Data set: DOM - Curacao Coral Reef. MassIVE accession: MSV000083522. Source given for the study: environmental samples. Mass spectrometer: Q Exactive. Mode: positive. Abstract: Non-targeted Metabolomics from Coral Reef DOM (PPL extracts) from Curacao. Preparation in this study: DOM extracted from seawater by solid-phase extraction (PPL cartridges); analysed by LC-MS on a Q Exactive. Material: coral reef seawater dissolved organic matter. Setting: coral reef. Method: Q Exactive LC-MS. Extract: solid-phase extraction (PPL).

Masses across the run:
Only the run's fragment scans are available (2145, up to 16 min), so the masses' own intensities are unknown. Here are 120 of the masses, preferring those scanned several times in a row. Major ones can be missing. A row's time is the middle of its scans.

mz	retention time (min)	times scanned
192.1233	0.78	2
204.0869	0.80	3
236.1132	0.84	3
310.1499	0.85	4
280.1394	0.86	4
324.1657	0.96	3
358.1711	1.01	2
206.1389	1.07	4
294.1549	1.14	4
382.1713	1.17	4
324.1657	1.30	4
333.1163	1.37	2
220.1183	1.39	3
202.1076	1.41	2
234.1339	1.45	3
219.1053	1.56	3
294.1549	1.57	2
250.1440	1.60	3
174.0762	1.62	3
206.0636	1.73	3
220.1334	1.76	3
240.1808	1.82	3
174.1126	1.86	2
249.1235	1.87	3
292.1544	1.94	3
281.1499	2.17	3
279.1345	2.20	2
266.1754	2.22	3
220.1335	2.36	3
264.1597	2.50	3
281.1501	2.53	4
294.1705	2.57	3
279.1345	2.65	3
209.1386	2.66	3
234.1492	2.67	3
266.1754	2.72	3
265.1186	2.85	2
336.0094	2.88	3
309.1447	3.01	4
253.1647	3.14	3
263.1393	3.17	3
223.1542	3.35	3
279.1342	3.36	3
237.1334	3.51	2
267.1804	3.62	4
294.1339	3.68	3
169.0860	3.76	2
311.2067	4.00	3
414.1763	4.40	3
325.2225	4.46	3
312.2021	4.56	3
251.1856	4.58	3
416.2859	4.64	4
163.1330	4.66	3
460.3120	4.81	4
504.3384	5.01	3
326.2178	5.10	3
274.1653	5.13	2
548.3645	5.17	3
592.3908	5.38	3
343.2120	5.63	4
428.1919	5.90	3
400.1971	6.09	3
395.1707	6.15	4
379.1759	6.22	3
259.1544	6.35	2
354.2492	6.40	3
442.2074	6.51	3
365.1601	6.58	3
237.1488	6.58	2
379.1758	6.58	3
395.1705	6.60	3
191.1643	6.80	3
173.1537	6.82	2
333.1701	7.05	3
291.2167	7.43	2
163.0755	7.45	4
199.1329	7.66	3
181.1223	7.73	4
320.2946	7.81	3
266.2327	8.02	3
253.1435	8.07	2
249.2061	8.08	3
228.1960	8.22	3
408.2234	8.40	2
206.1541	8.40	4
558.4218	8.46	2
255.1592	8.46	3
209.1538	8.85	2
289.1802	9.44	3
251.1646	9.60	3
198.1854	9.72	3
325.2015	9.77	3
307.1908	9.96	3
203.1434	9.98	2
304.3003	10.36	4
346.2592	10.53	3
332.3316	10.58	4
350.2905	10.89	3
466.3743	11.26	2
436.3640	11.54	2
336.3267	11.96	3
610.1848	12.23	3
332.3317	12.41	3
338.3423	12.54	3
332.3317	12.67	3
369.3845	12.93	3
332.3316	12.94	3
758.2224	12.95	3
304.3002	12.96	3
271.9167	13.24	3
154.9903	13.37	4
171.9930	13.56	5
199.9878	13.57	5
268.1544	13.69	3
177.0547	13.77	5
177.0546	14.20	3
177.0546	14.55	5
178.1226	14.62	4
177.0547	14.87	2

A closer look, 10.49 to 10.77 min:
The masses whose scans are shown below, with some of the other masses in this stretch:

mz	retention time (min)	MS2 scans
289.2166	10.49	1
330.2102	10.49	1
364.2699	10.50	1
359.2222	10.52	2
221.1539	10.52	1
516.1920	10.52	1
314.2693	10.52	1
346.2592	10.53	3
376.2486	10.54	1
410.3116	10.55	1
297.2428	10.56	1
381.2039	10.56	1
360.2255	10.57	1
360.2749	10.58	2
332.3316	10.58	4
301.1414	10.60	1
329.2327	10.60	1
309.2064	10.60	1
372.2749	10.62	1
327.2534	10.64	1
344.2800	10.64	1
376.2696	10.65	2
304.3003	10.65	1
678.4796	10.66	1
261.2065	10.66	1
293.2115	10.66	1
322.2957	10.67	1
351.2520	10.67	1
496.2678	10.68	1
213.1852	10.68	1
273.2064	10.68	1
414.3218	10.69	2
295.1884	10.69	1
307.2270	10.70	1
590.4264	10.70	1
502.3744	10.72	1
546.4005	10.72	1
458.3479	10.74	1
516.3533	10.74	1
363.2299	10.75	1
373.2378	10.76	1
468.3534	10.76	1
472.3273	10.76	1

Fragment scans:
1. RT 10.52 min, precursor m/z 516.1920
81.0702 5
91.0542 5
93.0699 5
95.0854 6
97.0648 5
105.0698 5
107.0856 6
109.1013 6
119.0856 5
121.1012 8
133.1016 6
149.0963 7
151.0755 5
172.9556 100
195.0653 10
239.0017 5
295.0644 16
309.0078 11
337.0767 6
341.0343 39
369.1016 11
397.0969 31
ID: Fragments: 341.0343 C16H15Cl2O4+, 172.9556 C7H3Cl2O+. Tentative composition C25H36Cl2NO6+.

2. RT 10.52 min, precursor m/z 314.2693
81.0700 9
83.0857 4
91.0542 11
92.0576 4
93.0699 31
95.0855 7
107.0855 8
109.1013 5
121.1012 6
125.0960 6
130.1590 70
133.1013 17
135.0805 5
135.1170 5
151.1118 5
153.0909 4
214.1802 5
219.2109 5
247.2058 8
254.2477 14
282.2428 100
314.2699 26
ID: Ion C18H36NO3+, likely [M+H]+ of C18H35NO3; structure open.

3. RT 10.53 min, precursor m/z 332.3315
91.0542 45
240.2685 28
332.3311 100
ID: Fragments: 240.2685 C16H34N+, 91.0542 C7H7+. Benzyl-dimethyl-tetradecylammonium, CCCCCCCCCCCCCC[N+](C)(C)Cc1ccccc1 or a close isomer (C23H42N, [M]+). Likely class: Benzene and substituted derivatives.

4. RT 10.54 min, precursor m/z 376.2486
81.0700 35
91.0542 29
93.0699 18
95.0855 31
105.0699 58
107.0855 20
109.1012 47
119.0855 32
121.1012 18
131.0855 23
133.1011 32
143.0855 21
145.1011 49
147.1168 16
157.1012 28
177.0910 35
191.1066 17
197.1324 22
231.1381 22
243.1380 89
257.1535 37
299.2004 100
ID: Fragment formulas: 299.2004 C20H27O2+, 243.1380 C16H19O2+, 105.0699 C8H9+. Ion C22H34NO4+, likely [M+NH4]+ of C22H30O4; structure open.

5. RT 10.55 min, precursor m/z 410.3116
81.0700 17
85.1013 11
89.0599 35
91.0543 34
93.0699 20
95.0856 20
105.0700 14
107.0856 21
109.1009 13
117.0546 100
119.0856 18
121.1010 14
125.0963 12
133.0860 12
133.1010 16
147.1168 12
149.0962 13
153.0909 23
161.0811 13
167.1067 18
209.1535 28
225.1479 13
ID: Ranked ion formulas (unconfirmed): C20H44NO7+ 0.75. The first would be C20H40O7 as [M+NH4]+. Under C20H44NO7+: assigned ions: 209.1535 C13H21O2+, 153.0909 C9H13O2+, 117.0546 C5H9O3+, 107.0856 C8H11+, 91.0543 C7H7+, 89.0599 C4H9O2+.

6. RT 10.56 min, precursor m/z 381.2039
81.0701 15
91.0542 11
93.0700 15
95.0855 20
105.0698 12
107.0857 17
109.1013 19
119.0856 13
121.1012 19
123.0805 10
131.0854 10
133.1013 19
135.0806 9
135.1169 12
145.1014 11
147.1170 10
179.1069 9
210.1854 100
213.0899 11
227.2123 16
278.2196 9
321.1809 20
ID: Appears at about the same time as scan 4, and the two masses fit one molecule, C22H30O4, as [M+NH4]+ there and [M+Na]+ here. That would make the ion C22H30NaO4+.

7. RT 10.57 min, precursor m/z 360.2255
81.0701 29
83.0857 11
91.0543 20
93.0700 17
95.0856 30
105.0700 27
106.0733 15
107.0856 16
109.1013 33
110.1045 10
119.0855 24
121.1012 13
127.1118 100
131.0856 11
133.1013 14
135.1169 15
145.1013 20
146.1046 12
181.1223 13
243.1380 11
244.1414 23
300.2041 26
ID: Losses from the precursor: C2H4O2 to 300.2041. Ion formula C22H31O4+; adduct and structure open. What was isolated is the M+1 isotope of that ion.

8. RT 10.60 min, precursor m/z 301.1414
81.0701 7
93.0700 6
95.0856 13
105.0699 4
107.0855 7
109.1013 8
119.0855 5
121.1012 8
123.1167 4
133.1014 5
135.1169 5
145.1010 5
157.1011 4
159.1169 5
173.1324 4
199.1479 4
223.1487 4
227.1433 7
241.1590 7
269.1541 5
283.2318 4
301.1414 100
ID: Tentative composition C16H22NaO4+.

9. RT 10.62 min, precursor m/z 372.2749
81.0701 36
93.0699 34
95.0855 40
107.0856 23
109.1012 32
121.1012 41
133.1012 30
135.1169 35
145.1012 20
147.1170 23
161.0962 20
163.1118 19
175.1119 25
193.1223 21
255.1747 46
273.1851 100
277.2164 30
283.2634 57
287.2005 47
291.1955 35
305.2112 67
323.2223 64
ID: Ion C20H38NO5+, likely [M+NH4]+ of C20H34O5; structure open.

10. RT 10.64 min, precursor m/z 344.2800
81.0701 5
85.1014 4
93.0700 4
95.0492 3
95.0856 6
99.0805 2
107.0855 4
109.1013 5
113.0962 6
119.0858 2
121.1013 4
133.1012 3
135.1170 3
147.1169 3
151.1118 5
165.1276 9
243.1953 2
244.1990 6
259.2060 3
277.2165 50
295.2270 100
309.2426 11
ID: Ion formula C19H38NO4+; adduct and structure open. Likely class: Fatty Acyls.

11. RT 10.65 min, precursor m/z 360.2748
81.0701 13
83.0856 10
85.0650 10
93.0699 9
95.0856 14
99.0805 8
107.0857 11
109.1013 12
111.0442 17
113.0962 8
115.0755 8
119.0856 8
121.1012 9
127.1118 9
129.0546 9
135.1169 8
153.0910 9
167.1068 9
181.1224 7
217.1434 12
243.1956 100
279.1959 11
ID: Assigned ions: 243.1956 C14H27O3+, 111.0442 C6H7O2+, 95.0856 C7H11+, 81.0701 C6H9+. Ion formula C19H38NO5+; adduct and structure open.

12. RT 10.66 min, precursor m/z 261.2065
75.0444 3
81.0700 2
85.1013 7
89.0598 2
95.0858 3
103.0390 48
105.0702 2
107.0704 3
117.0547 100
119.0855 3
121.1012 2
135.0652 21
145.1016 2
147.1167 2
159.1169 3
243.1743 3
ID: Ion C14H29O4+, likely [M+H]+ of C14H28O4; structure open.

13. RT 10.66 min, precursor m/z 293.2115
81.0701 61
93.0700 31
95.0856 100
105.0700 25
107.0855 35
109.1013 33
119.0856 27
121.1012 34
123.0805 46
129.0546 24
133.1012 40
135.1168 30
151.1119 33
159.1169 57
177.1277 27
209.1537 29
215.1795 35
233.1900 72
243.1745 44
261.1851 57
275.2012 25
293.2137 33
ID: Ion formula C18H29O3+; adduct and structure open.

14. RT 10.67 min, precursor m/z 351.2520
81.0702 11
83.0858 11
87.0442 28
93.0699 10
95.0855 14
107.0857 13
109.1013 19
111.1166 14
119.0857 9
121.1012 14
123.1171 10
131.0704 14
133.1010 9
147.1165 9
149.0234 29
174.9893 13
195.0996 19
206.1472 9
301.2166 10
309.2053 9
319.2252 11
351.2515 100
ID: Losses from the precursor: CH4O to 319.2252, C3H6 to 309.2053. By mass alone: 121.1012 C9H13+, 111.1166 C8H15+, 109.1013 C8H13+, 95.0855 C7H11+, 87.0442 C4H7O2+.

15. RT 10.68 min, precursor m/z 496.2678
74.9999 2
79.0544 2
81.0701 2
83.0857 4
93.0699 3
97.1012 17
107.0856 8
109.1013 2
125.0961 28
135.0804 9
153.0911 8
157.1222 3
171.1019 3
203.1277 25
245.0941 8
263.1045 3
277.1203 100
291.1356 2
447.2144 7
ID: Ion C23H43ClNO8+, likely [M+NH4]+ of C23H39ClO8; structure open. Likely class: Carboxylic acids and derivatives.

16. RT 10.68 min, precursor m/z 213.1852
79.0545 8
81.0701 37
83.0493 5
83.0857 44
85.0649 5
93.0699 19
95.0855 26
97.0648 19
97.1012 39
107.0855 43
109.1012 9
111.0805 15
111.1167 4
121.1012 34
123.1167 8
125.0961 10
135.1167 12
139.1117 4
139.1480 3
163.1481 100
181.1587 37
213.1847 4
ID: Ion formula C13H25O2+; adduct and structure open.

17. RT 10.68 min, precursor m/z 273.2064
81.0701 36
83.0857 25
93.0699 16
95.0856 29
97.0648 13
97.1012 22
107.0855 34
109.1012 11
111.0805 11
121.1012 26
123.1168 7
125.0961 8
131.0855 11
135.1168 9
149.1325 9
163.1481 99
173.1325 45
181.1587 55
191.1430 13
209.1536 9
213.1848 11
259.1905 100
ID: Losses from the precursor: C2H4O2 to 213.1848. Fragments: 259.1905 C14H27O4+, 181.1587 C12H21O+, 173.1325 C13H17+, 163.1481 C12H19+. Ion C15H29O4+, likely [M+H]+ of C15H28O4; structure open. Likely class: Fatty Acyls.
Structure candidates for C15H28O4 [M+H]+, most likely first:
0.15 Dimethyl brassylate, COC(=O)CCCCCCCCCCCC(=O)OC
0.85 other

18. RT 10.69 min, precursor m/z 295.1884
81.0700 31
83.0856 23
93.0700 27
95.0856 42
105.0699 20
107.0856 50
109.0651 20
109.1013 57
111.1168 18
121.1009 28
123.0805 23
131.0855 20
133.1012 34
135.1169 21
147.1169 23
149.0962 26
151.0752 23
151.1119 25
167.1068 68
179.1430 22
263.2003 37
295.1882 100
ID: Elutes with scan 17, and together they fit one molecule, C15H28O4, as [M+H]+ there and [M+Na]+ here. So this ion is probably C15H28NaO4+.

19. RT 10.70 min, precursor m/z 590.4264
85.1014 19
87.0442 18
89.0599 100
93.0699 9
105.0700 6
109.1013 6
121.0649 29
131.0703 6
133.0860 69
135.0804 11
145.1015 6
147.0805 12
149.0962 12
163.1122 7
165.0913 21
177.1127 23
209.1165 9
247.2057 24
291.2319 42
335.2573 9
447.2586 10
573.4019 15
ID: Fragment formulas: 291.2319 C19H31O2+, 247.2057 C17H27O+, 165.0913 C10H13O2+, 121.0649 C8H9O+. Tentatively CCCCCCCCCc1ccc(OCCOCCOCCOCCOCCOCCOCCOCCO)cc1 or a related isomer (C31H56O9, [M+NH4]+). Likely class: Phenol ethers.
Structure candidates for C31H56O9 [M+NH4]+, most likely first:
0.30 CCCCCCCCCc1ccc(OCCOCCOCCOCCOCCOCCOCCOCCO)cc1
0.20 CCCCCCC(C)(C)c1ccc(OCCOCCOCCOCCOCCOCCOCCOCCO)cc1
0.50 other

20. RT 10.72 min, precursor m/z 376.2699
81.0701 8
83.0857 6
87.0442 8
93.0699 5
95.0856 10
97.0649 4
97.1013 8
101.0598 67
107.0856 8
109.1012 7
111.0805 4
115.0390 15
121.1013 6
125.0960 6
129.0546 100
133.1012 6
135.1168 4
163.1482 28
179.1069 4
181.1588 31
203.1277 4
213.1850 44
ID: Assigned ions: 213.1850 C13H25O2+, 129.0546 C6H9O3+, 101.0598 C5H9O2+. Ion C19H38NO6+, likely [M+NH4]+ of C19H34O6; structure open.

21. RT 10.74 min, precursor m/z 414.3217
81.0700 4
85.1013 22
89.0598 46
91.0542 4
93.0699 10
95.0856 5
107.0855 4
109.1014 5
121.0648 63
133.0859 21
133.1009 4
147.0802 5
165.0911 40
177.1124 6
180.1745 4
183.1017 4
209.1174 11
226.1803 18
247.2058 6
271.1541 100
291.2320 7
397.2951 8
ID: Fragment formulas: 271.1541 C14H23O5+, 121.0648 C8H9O+. Ion C23H44NO5+, likely [M+NH4]+ of C23H40O5; structure open.

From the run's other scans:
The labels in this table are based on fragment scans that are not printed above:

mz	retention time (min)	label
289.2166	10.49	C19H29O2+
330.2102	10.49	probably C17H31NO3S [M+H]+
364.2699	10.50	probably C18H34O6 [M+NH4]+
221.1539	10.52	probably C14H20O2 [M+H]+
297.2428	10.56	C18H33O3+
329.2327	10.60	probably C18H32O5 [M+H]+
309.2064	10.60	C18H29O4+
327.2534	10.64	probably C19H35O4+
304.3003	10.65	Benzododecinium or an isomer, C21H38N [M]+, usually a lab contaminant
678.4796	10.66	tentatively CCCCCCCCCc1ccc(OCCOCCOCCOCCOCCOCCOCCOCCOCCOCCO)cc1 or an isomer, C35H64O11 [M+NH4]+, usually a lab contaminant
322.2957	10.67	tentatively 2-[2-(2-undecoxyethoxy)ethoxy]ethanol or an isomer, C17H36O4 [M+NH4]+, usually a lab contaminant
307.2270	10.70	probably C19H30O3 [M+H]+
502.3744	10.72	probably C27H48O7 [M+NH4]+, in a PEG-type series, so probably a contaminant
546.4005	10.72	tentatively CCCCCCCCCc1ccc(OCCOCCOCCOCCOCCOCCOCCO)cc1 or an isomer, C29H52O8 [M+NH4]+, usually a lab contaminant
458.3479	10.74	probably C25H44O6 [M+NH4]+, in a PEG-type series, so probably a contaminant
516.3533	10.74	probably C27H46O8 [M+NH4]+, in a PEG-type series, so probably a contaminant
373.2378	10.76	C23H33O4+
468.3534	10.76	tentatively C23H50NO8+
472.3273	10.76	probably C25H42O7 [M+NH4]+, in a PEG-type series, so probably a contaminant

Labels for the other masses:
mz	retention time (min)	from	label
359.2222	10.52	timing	probably [M+H]+ of the molecule that gives 376.2486 (C22H30O4)
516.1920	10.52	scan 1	tentatively C25H36Cl2NO6+
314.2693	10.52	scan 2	probably C18H35NO3 [M+H]+
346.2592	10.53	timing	probably [M+NH4]+ of the molecule that gives 329.2327 (C18H32O5)
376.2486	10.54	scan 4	probably C22H30O4 [M+NH4]+
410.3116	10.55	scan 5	unlabelled
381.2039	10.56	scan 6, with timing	probably [M+Na]+ of the molecule that gives 376.2486 (C22H30O4)
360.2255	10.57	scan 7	perhaps an isotope peak of C22H31O4+
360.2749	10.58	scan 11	C19H38NO5+
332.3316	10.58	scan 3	Benzyl-dimethyl-tetradecylammonium or an isomer, C23H42N [M]+, usually a lab contaminant
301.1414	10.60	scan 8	tentatively C16H22NaO4+
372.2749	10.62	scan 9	probably C20H34O5 [M+NH4]+
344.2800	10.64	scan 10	C19H38NO4+
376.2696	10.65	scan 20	probably C19H34O6 [M+NH4]+
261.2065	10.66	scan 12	probably C14H28O4 [M+H]+
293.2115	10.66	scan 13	C18H29O3+
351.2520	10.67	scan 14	unlabelled
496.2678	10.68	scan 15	probably C23H39ClO8 [M+NH4]+
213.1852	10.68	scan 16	C13H25O2+
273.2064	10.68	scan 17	probably C15H28O4 [M+H]+
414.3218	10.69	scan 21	probably C23H40O5 [M+NH4]+, in a PEG-type series, so probably a contaminant
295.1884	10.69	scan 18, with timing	probably [M+Na]+ of the molecule that gives 273.2064 (C15H28O4)
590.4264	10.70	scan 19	tentatively CCCCCCCCCc1ccc(OCCOCCOCCOCCOCCOCCOCCOCCO)cc1 or an isomer, C31H56O9 [M+NH4]+, usually a lab contaminant
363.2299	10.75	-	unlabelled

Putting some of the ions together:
- At 10.54 min, 3 masses probably come from one molecule, C22H30O4: 376.2486 [M+NH4]+, 359.2222 [M+H]+ and 381.2039 [M+Na]+.
- At 10.60 min, 2 masses probably come from one molecule, C18H32O5: 329.2327 [M+H]+ and 346.2592 [M+NH4]+.
- At 10.68 min, 2 masses probably come from one molecule, C15H28O4: 273.2064 [M+H]+ and 295.1884 [M+Na]+.